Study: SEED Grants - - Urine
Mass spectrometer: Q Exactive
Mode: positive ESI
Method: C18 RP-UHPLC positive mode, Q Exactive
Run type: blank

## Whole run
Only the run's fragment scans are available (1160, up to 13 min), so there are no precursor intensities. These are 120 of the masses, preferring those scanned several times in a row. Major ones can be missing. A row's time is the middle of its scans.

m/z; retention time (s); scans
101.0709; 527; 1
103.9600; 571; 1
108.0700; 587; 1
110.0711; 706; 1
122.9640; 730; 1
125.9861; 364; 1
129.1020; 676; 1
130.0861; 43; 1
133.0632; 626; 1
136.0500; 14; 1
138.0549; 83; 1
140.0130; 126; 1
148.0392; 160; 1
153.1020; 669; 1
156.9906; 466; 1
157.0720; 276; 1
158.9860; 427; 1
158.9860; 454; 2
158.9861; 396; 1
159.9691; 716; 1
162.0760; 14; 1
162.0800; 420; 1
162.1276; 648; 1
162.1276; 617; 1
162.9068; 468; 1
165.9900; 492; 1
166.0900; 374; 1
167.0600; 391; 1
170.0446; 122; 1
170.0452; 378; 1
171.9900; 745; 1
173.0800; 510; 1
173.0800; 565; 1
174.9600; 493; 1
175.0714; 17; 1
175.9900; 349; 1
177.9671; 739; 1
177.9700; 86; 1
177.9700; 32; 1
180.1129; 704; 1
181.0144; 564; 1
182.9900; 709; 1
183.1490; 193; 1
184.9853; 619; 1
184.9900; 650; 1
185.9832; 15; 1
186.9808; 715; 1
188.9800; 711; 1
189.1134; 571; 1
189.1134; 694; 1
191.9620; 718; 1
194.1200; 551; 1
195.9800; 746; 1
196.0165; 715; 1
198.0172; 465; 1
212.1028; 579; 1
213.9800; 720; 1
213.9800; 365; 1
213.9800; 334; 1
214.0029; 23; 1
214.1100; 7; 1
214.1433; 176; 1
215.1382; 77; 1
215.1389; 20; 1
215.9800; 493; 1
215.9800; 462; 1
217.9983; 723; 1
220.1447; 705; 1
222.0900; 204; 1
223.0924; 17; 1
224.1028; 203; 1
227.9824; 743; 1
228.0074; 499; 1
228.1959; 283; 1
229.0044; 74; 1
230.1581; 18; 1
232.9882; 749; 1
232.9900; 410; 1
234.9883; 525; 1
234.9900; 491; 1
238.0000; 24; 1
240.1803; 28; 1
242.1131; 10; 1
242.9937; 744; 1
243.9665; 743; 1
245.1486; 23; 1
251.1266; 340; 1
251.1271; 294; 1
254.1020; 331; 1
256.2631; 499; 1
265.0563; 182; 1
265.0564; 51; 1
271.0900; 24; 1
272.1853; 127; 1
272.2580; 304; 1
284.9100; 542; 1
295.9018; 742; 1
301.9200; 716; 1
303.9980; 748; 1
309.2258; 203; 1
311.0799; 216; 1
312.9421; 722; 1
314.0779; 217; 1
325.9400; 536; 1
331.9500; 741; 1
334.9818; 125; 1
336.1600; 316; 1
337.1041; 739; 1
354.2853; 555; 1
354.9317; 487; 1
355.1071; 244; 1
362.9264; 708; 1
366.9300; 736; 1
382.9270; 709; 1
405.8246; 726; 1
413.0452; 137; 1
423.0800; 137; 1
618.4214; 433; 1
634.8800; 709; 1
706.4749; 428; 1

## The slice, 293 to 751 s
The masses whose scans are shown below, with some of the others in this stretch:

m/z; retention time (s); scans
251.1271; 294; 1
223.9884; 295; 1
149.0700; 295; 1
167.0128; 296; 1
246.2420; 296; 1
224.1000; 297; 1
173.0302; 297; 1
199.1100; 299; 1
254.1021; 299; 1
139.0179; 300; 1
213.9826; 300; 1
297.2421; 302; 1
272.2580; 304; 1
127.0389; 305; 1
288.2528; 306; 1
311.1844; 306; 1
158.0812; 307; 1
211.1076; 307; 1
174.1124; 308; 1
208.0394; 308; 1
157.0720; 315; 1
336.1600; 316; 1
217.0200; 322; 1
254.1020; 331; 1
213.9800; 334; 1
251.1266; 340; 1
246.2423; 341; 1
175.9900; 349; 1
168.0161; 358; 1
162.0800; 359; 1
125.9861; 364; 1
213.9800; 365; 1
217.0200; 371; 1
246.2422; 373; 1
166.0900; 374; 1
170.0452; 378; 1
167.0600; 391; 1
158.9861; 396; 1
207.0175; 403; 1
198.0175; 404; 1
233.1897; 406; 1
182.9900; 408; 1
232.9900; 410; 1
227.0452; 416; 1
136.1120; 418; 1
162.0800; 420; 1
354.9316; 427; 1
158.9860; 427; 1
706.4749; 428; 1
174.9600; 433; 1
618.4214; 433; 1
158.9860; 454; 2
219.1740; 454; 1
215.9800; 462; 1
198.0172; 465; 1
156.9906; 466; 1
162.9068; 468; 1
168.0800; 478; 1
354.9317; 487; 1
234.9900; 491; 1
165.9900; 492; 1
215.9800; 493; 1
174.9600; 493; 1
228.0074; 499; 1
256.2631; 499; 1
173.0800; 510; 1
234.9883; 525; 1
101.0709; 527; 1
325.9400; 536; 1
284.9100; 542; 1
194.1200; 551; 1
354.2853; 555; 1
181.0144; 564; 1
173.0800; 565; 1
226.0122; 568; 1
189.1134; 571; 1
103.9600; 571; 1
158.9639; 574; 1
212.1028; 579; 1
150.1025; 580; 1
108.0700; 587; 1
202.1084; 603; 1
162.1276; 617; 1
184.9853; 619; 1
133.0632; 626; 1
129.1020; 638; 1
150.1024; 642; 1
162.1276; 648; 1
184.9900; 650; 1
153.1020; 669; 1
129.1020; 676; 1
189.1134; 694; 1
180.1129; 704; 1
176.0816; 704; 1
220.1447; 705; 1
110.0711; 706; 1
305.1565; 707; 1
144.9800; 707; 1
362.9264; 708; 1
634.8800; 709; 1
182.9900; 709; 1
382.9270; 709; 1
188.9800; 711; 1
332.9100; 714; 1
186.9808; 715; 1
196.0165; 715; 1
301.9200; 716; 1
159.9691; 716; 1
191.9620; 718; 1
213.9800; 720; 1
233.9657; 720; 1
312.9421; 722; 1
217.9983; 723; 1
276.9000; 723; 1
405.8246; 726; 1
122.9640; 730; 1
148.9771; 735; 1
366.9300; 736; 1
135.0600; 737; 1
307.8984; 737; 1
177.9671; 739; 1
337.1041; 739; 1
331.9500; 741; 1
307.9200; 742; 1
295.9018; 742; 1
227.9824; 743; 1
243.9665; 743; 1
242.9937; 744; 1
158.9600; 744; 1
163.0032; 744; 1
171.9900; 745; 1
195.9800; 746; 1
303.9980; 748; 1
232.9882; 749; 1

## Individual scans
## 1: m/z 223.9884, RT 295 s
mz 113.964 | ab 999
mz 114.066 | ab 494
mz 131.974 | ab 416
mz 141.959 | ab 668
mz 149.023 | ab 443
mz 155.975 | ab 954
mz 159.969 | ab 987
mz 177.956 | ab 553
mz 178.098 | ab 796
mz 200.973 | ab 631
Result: Reads as inorganic or metal-containing ion.

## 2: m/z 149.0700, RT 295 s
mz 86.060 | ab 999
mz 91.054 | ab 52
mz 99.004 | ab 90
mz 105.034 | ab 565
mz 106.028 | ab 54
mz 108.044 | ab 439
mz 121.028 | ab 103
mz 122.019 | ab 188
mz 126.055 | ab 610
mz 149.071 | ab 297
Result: Tentative composition C8H9N2O+.

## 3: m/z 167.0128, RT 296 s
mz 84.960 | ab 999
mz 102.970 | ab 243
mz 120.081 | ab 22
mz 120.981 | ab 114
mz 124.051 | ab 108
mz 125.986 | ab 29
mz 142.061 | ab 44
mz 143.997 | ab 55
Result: Reads as inorganic or metal-containing ion. This scan alone may not settle the call.

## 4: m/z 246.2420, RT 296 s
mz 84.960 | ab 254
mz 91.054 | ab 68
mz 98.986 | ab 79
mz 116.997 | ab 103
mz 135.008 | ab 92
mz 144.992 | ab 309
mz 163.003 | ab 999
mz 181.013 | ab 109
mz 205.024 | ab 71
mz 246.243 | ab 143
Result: No annotation.

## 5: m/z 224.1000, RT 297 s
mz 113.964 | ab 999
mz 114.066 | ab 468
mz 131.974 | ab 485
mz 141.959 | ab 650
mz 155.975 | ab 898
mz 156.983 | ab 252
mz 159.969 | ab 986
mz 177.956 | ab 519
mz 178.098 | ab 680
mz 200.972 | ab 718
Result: By mass alone: 114.066 C4H8N3O+.

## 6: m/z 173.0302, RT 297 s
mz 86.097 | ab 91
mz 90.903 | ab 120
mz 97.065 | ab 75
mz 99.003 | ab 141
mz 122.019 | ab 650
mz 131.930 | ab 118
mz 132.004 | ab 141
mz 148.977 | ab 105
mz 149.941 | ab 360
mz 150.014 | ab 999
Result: Unassigned.

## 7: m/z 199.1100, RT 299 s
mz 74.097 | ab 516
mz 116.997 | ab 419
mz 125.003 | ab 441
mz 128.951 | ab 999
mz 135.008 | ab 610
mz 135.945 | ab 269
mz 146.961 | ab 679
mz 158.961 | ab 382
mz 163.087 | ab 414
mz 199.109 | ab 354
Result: By mass alone: 74.097 C4H12N+.

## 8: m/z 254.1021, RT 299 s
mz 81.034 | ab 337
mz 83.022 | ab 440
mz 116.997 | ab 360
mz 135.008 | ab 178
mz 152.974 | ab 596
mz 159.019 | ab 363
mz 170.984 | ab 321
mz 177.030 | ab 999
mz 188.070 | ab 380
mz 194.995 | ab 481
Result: Likely calcium adduct ion: CaC6H20N3O5+.

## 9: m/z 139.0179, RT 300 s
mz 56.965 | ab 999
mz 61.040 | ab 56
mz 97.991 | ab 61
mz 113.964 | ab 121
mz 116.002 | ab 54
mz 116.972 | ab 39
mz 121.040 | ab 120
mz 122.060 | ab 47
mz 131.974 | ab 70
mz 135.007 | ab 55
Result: Likely calcium adduct ion: CaC4H7N2O+. This scan alone may not settle the call.

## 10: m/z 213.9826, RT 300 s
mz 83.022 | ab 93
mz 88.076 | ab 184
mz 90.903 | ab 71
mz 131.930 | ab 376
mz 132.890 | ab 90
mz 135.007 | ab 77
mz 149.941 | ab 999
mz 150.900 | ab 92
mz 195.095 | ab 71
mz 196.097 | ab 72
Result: Reads as inorganic or metal-containing ion.

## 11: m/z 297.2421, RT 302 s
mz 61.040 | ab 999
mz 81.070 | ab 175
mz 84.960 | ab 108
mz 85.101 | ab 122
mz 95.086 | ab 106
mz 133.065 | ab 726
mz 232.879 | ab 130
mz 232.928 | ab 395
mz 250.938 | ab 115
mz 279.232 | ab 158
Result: Composition C18H33O3+; not identified further. This scan alone may not settle the call. Much of the strong signal is not assigned to this ion.

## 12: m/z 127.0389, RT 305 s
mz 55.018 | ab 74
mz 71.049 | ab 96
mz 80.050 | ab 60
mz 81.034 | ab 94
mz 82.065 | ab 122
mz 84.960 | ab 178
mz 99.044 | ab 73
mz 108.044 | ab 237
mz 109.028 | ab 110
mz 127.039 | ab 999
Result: Precursor loses H2O to 109.028, CO to 99.044, CH2O2 to 81.034. By mass alone: 109.028 C6H5O2+, 99.044 C5H7O2+, 81.034 C5H5O+, 71.049 C4H7O+, 55.018 C3H3O+.

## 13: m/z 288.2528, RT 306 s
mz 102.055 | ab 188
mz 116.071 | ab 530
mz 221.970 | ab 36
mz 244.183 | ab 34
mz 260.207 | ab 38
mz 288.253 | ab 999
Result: [M+H]+ of C16H33NO3; a weak lead is 2-(dodecylamino)-3-hydroxybutanoic acid, CCCCCCCCCCCCNC(C(=O)O)C(C)O or something close to it.
Fragment ions: 102.055 C4H8NO2+ loss of C12H26O | 116.071 C5H10NO2+ loss of C11H24O | 288.253 C16H34NO3+ (precursor)

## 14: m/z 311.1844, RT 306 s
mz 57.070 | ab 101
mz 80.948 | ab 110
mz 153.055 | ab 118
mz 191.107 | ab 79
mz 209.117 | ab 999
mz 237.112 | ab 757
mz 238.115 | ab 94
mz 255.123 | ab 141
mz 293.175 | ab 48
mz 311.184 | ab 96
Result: C17H27O5+; most likely C17H26O5 as [M+H]+. No structure assigned.
Fragment ions: 57.070 C4H9+ | 153.055 C8H9O3+ loss of C9H18O2 | 191.107 C12H15O2+ loss of C5H12O3 | 209.117 C12H17O3+ loss of C5H10O2 | 237.112 C13H17O4+ loss of C4H10O | 255.123 C13H19O5+ loss of C4H8 | 293.175 C17H25O4+ loss of H2O | 311.184 C17H27O5+ (precursor)

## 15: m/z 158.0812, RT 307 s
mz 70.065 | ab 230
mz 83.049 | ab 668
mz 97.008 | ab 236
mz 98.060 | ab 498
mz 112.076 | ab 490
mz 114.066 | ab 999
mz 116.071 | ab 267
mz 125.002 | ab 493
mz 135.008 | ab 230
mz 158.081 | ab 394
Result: C7H12NO3+; most likely C7H11NO3 as [M+H]+. No structure assigned.

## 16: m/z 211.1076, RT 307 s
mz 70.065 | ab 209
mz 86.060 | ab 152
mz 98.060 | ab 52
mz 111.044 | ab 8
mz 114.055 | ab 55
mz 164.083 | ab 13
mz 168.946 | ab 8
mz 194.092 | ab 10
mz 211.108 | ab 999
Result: [M+H]+ of C10H14N2O3; a weak lead is Cyclic-Pro-hyp, O=C1C2CC(O)CN2C(=O)C2CCCN12 or something close to it.
Fragment ions: 70.065 C4H8N+ loss of C6H7NO3 | 86.060 C4H8NO+ loss of C6H7NO2 | 98.060 C5H8NO+ loss of C5H7NO2 | 114.055 C5H8NO2+ loss of C5H7NO | 211.108 C10H15N2O3+ (precursor)

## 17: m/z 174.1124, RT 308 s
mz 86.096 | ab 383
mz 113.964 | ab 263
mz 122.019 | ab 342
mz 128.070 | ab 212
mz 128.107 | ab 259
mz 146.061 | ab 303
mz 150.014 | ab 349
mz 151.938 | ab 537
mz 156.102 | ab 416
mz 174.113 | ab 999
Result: C8H16NO3+; most likely C8H15NO3 as [M+H]+. No structure assigned.

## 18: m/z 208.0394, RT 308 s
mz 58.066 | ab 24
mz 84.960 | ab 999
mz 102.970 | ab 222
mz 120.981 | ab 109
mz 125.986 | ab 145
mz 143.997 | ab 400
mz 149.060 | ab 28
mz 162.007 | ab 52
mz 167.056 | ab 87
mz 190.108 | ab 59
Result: Likely calcium adduct ion: CaC7H10N3O2+.

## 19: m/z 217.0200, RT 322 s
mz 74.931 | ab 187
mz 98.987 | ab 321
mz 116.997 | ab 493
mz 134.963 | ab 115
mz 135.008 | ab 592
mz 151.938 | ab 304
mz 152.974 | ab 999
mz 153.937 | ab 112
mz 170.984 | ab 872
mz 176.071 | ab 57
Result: Reads as inorganic or metal-containing ion.

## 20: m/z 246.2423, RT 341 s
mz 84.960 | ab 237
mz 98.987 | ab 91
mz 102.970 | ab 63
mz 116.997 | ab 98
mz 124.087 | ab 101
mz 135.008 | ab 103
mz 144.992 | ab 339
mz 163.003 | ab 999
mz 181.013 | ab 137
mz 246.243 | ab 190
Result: Unassigned.

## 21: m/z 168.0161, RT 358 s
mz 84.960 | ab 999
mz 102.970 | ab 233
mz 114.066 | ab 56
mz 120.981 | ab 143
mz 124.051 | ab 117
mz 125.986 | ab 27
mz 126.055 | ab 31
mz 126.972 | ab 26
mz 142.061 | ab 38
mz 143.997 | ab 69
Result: Reads as inorganic or metal-containing ion.

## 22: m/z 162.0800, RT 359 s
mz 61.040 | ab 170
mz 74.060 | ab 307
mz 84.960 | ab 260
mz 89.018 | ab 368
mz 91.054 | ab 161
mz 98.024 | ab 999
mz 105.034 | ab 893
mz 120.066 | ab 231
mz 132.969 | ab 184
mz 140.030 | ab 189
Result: By mass alone: 91.054 C7H7+. Possible markers: 91.054 (benzyl or tropylium).

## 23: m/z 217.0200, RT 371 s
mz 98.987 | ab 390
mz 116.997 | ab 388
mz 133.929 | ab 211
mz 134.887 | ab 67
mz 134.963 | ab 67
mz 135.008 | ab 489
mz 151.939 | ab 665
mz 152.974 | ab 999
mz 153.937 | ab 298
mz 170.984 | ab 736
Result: Reads as inorganic or metal-containing ion.

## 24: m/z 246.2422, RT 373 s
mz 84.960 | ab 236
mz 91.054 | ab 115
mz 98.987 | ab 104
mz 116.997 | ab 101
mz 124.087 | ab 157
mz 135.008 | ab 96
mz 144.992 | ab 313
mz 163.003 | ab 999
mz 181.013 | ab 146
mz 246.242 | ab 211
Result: Tentative composition C14H32NO2+. This spectrum alone may not be enough to confirm it. Much of the strong signal is not assigned to this ion.

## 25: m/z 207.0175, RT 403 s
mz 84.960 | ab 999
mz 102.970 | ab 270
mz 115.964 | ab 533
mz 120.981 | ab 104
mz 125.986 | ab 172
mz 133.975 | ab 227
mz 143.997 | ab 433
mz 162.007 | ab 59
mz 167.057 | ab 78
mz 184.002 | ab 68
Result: Reads as inorganic or metal-containing ion.

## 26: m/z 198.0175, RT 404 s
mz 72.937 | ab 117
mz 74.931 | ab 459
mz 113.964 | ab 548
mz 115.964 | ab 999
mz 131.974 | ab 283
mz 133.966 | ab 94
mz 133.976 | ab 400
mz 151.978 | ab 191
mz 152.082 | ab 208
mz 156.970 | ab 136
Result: Reads as inorganic or metal-containing ion.

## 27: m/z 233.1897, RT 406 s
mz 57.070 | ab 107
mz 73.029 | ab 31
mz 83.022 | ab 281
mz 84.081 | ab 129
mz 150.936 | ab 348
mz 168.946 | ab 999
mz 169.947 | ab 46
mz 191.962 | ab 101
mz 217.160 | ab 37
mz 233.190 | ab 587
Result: By mass alone: 57.070 C4H9+.

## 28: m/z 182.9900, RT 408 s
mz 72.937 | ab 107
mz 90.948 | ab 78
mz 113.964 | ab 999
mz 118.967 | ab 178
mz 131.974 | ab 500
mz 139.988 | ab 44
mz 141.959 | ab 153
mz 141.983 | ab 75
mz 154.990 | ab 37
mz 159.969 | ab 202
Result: Reads as inorganic or metal-containing ion.

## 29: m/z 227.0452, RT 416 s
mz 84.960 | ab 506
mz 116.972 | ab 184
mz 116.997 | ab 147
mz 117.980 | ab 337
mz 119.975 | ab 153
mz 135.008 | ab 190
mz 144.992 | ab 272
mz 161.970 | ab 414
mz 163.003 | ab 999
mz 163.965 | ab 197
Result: Unknown.

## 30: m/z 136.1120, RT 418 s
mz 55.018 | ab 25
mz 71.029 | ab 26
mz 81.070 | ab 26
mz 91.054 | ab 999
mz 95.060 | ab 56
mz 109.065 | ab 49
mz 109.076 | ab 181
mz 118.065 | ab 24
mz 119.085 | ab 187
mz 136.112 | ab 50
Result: Tentative composition C9H14N+. This spectrum alone may not be enough to confirm it.
Fragment ions: 91.054 C7H7+ loss of C2H7N | 119.085 C9H11+ loss of NH3 | 136.112 C9H14N+ (precursor)

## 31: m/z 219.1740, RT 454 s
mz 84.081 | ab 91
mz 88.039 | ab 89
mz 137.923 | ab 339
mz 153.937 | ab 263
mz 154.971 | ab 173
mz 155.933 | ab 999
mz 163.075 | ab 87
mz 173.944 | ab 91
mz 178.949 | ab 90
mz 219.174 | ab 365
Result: Tentative composition C15H23O+. This spectrum alone may not be enough to confirm it. Much of the strong signal is not assigned to this ion.

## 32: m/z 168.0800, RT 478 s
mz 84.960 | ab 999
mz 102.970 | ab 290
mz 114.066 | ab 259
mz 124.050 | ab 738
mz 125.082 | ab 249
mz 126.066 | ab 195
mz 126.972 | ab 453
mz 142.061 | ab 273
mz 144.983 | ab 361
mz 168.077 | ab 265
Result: Unassigned.

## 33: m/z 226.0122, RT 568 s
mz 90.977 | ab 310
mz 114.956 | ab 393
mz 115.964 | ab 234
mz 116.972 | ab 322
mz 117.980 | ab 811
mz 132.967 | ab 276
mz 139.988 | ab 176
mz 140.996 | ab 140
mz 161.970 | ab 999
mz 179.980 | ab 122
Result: Reads as inorganic or metal-containing ion.

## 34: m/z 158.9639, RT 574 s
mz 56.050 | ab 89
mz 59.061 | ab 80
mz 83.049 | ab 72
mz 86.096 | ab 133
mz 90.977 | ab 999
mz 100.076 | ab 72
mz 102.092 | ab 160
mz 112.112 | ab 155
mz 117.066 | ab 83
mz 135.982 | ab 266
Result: Unknown.

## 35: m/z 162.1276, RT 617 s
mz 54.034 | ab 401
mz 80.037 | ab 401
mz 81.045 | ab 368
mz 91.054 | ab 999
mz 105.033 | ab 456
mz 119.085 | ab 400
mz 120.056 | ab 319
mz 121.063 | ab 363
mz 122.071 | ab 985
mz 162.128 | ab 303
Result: Composition C11H16N+; not identified further. Much of the strong signal is not assigned to this ion.

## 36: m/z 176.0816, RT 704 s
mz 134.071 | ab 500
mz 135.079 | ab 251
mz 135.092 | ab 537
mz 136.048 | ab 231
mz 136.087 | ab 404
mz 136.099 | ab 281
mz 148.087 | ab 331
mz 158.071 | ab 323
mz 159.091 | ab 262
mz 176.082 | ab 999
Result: Composition C9H10N3O+; not identified further.
Fragment ions: 134.071 C7H8N3+ loss of C2H2O | 135.079 C7H9N3+• | 148.087 C8H10N3+ loss of CO | 158.071 C9H8N3+ loss of H2O | 176.082 C9H10N3O+ (precursor)

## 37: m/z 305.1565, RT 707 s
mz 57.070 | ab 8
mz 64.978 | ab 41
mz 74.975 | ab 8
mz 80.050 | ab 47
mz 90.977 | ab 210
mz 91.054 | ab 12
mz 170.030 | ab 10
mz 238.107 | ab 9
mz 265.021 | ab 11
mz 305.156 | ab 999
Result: Tentative composition C12H26NaO7+. Another ion of the same compound would help confirm this.

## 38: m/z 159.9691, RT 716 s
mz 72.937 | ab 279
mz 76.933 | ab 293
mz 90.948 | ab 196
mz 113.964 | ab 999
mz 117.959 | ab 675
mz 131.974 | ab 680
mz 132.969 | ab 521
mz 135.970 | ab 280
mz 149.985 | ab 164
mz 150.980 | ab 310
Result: Reads as inorganic or metal-containing ion.

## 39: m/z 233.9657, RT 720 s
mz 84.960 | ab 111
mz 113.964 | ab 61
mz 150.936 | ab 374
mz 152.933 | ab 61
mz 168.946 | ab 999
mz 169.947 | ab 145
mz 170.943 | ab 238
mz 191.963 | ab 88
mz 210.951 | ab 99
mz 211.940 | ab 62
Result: Reads as inorganic or metal-containing ion.

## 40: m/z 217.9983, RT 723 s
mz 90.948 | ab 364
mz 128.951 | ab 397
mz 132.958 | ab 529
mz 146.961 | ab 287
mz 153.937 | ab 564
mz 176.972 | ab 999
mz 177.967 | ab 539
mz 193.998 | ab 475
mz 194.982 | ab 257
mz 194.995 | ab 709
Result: Reads as inorganic or metal-containing ion.

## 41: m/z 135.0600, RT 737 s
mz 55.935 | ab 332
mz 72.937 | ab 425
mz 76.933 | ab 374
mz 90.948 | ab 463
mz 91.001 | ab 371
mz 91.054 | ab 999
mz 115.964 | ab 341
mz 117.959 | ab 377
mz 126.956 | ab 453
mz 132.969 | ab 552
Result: No confident match or formula.

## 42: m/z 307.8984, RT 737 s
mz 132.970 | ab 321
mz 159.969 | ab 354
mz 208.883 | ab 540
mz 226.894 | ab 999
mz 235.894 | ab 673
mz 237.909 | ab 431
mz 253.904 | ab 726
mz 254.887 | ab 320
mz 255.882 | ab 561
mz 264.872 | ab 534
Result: Reads as inorganic or metal-containing ion.

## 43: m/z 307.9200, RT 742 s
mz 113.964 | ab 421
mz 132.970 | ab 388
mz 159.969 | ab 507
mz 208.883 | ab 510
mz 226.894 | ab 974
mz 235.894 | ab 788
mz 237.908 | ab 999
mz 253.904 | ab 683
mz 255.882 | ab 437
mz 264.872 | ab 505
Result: Reads as inorganic or metal-containing ion.

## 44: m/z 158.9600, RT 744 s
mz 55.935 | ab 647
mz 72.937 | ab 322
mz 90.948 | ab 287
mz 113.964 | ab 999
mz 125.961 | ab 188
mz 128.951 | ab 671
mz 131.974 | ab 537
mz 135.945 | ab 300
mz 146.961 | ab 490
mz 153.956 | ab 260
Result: Reads as inorganic or metal-containing ion.

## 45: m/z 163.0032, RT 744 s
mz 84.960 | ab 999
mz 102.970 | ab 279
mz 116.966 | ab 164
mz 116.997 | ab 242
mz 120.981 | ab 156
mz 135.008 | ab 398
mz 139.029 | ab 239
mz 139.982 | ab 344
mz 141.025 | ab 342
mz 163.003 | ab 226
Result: Reads as inorganic or metal-containing ion.

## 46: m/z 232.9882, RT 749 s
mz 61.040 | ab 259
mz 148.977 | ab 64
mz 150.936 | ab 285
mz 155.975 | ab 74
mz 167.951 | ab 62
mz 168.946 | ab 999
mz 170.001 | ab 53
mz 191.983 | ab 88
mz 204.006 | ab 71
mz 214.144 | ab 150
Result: Reads as inorganic or metal-containing ion. This scan alone may not settle the call.

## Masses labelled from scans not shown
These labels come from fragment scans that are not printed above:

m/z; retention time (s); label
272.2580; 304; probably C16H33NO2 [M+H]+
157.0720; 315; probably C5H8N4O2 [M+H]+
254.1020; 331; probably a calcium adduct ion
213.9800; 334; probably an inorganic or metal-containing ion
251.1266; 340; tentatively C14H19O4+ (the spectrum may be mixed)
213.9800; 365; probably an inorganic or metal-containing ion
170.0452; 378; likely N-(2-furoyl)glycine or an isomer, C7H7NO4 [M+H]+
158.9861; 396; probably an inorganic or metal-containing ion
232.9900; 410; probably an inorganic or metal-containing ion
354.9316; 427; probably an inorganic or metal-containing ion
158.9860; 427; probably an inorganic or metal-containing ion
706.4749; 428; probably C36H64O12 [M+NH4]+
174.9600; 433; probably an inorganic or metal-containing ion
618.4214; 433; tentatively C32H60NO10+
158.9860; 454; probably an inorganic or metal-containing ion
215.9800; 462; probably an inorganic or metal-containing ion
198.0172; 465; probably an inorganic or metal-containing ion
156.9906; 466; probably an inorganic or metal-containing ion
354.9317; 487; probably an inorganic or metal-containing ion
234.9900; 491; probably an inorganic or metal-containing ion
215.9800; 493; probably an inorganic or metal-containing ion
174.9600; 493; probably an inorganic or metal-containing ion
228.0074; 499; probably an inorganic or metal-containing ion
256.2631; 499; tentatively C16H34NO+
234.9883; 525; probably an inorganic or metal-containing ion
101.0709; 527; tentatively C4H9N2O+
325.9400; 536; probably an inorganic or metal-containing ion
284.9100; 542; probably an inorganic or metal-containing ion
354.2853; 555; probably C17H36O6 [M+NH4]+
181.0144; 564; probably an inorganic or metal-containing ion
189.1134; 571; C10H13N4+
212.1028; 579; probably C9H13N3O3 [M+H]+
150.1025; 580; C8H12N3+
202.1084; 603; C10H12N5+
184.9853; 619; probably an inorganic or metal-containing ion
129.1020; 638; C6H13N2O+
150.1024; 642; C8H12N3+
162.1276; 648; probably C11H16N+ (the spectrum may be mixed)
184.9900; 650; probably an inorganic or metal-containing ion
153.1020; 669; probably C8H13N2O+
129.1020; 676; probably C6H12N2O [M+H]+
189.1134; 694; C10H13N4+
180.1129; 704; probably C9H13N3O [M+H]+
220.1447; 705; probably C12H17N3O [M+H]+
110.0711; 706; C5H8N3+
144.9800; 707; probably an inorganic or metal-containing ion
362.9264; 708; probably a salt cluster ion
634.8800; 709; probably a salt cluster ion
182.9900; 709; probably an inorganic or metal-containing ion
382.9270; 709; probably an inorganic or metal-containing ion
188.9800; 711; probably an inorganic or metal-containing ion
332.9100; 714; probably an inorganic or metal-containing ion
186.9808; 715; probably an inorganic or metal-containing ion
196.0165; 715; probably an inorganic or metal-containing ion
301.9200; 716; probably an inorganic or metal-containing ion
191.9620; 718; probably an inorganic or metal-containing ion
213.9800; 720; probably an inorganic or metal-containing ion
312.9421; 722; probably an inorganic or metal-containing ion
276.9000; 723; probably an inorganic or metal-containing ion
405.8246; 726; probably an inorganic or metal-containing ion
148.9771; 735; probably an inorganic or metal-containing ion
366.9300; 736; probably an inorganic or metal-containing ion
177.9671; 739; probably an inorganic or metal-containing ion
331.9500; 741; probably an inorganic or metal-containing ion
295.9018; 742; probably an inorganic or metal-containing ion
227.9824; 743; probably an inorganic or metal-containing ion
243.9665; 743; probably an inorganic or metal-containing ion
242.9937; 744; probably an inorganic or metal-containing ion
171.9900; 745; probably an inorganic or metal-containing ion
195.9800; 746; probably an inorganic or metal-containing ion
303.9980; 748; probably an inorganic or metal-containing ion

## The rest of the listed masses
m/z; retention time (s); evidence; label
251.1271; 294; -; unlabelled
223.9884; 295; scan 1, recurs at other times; probably an inorganic or metal-containing ion (perhaps background, or a peak's tail)
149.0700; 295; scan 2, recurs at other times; tentatively C8H9N2O+ (perhaps background, or a peak's tail)
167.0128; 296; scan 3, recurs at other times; probably an inorganic or metal-containing ion (perhaps background, or a peak's tail)
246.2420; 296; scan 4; unlabelled
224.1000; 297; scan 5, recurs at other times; unlabelled (perhaps background, or a peak's tail)
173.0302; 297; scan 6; unlabelled
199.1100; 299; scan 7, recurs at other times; unlabelled (perhaps background, or a peak's tail)
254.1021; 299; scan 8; probably a calcium adduct ion
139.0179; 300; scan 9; probably a calcium adduct ion
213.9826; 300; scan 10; probably an inorganic or metal-containing ion
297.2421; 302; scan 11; probably C18H33O3+ (the spectrum may be mixed)
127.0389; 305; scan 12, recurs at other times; unlabelled (perhaps background, or a peak's tail)
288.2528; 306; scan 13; tentatively 2-(dodecylamino)-3-hydroxybutanoic acid or an isomer, C16H33NO3 [M+H]+
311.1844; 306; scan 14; probably C17H26O5 [M+H]+
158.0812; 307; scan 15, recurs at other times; probably C7H11NO3 [M+H]+ (perhaps background, or a peak's tail)
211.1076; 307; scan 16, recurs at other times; tentatively Cyclic-Pro-hyp or an isomer, C10H14N2O3 [M+H]+ (perhaps background, or a peak's tail)
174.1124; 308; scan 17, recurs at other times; probably C8H15NO3 [M+H]+ (perhaps background, or a peak's tail)
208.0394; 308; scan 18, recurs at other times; probably a calcium adduct ion (perhaps background, or a peak's tail)
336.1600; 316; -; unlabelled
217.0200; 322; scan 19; probably an inorganic or metal-containing ion
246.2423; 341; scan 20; unlabelled
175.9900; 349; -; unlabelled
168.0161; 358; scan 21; probably an inorganic or metal-containing ion
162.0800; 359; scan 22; unlabelled
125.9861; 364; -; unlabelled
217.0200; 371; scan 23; probably an inorganic or metal-containing ion
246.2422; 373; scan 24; tentatively C14H32NO2+ (the spectrum may be mixed)
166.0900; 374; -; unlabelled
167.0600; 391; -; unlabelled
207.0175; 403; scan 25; probably an inorganic or metal-containing ion
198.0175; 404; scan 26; probably an inorganic or metal-containing ion
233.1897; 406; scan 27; unlabelled
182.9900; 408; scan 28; probably an inorganic or metal-containing ion
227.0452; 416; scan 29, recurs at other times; unlabelled (perhaps background, or a peak's tail)
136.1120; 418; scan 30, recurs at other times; tentatively C9H14N+ (perhaps background, or a peak's tail)
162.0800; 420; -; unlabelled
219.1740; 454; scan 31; tentatively C15H23O+ (the spectrum may be mixed)
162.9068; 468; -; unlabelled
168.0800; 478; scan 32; unlabelled
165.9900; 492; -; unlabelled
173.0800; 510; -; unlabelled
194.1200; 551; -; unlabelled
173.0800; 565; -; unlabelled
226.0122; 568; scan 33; probably an inorganic or metal-containing ion
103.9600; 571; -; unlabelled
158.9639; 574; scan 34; unlabelled
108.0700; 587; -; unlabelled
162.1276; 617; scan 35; probably C11H16N+ (the spectrum may be mixed)
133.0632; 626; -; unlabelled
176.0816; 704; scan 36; C9H10N3O+
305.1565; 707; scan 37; tentatively C12H26NaO7+
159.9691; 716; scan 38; probably an inorganic or metal-containing ion
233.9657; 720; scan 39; probably an inorganic or metal-containing ion
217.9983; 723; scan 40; probably an inorganic or metal-containing ion
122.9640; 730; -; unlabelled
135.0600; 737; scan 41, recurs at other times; unlabelled (perhaps background, or a peak's tail)
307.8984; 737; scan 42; probably an inorganic or metal-containing ion
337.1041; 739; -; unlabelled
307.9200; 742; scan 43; probably an inorganic or metal-containing ion
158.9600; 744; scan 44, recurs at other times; probably an inorganic or metal-containing ion (perhaps background, or a peak's tail)
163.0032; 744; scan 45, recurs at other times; probably an inorganic or metal-containing ion (perhaps background, or a peak's tail)
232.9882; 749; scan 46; probably an inorganic or metal-containing ion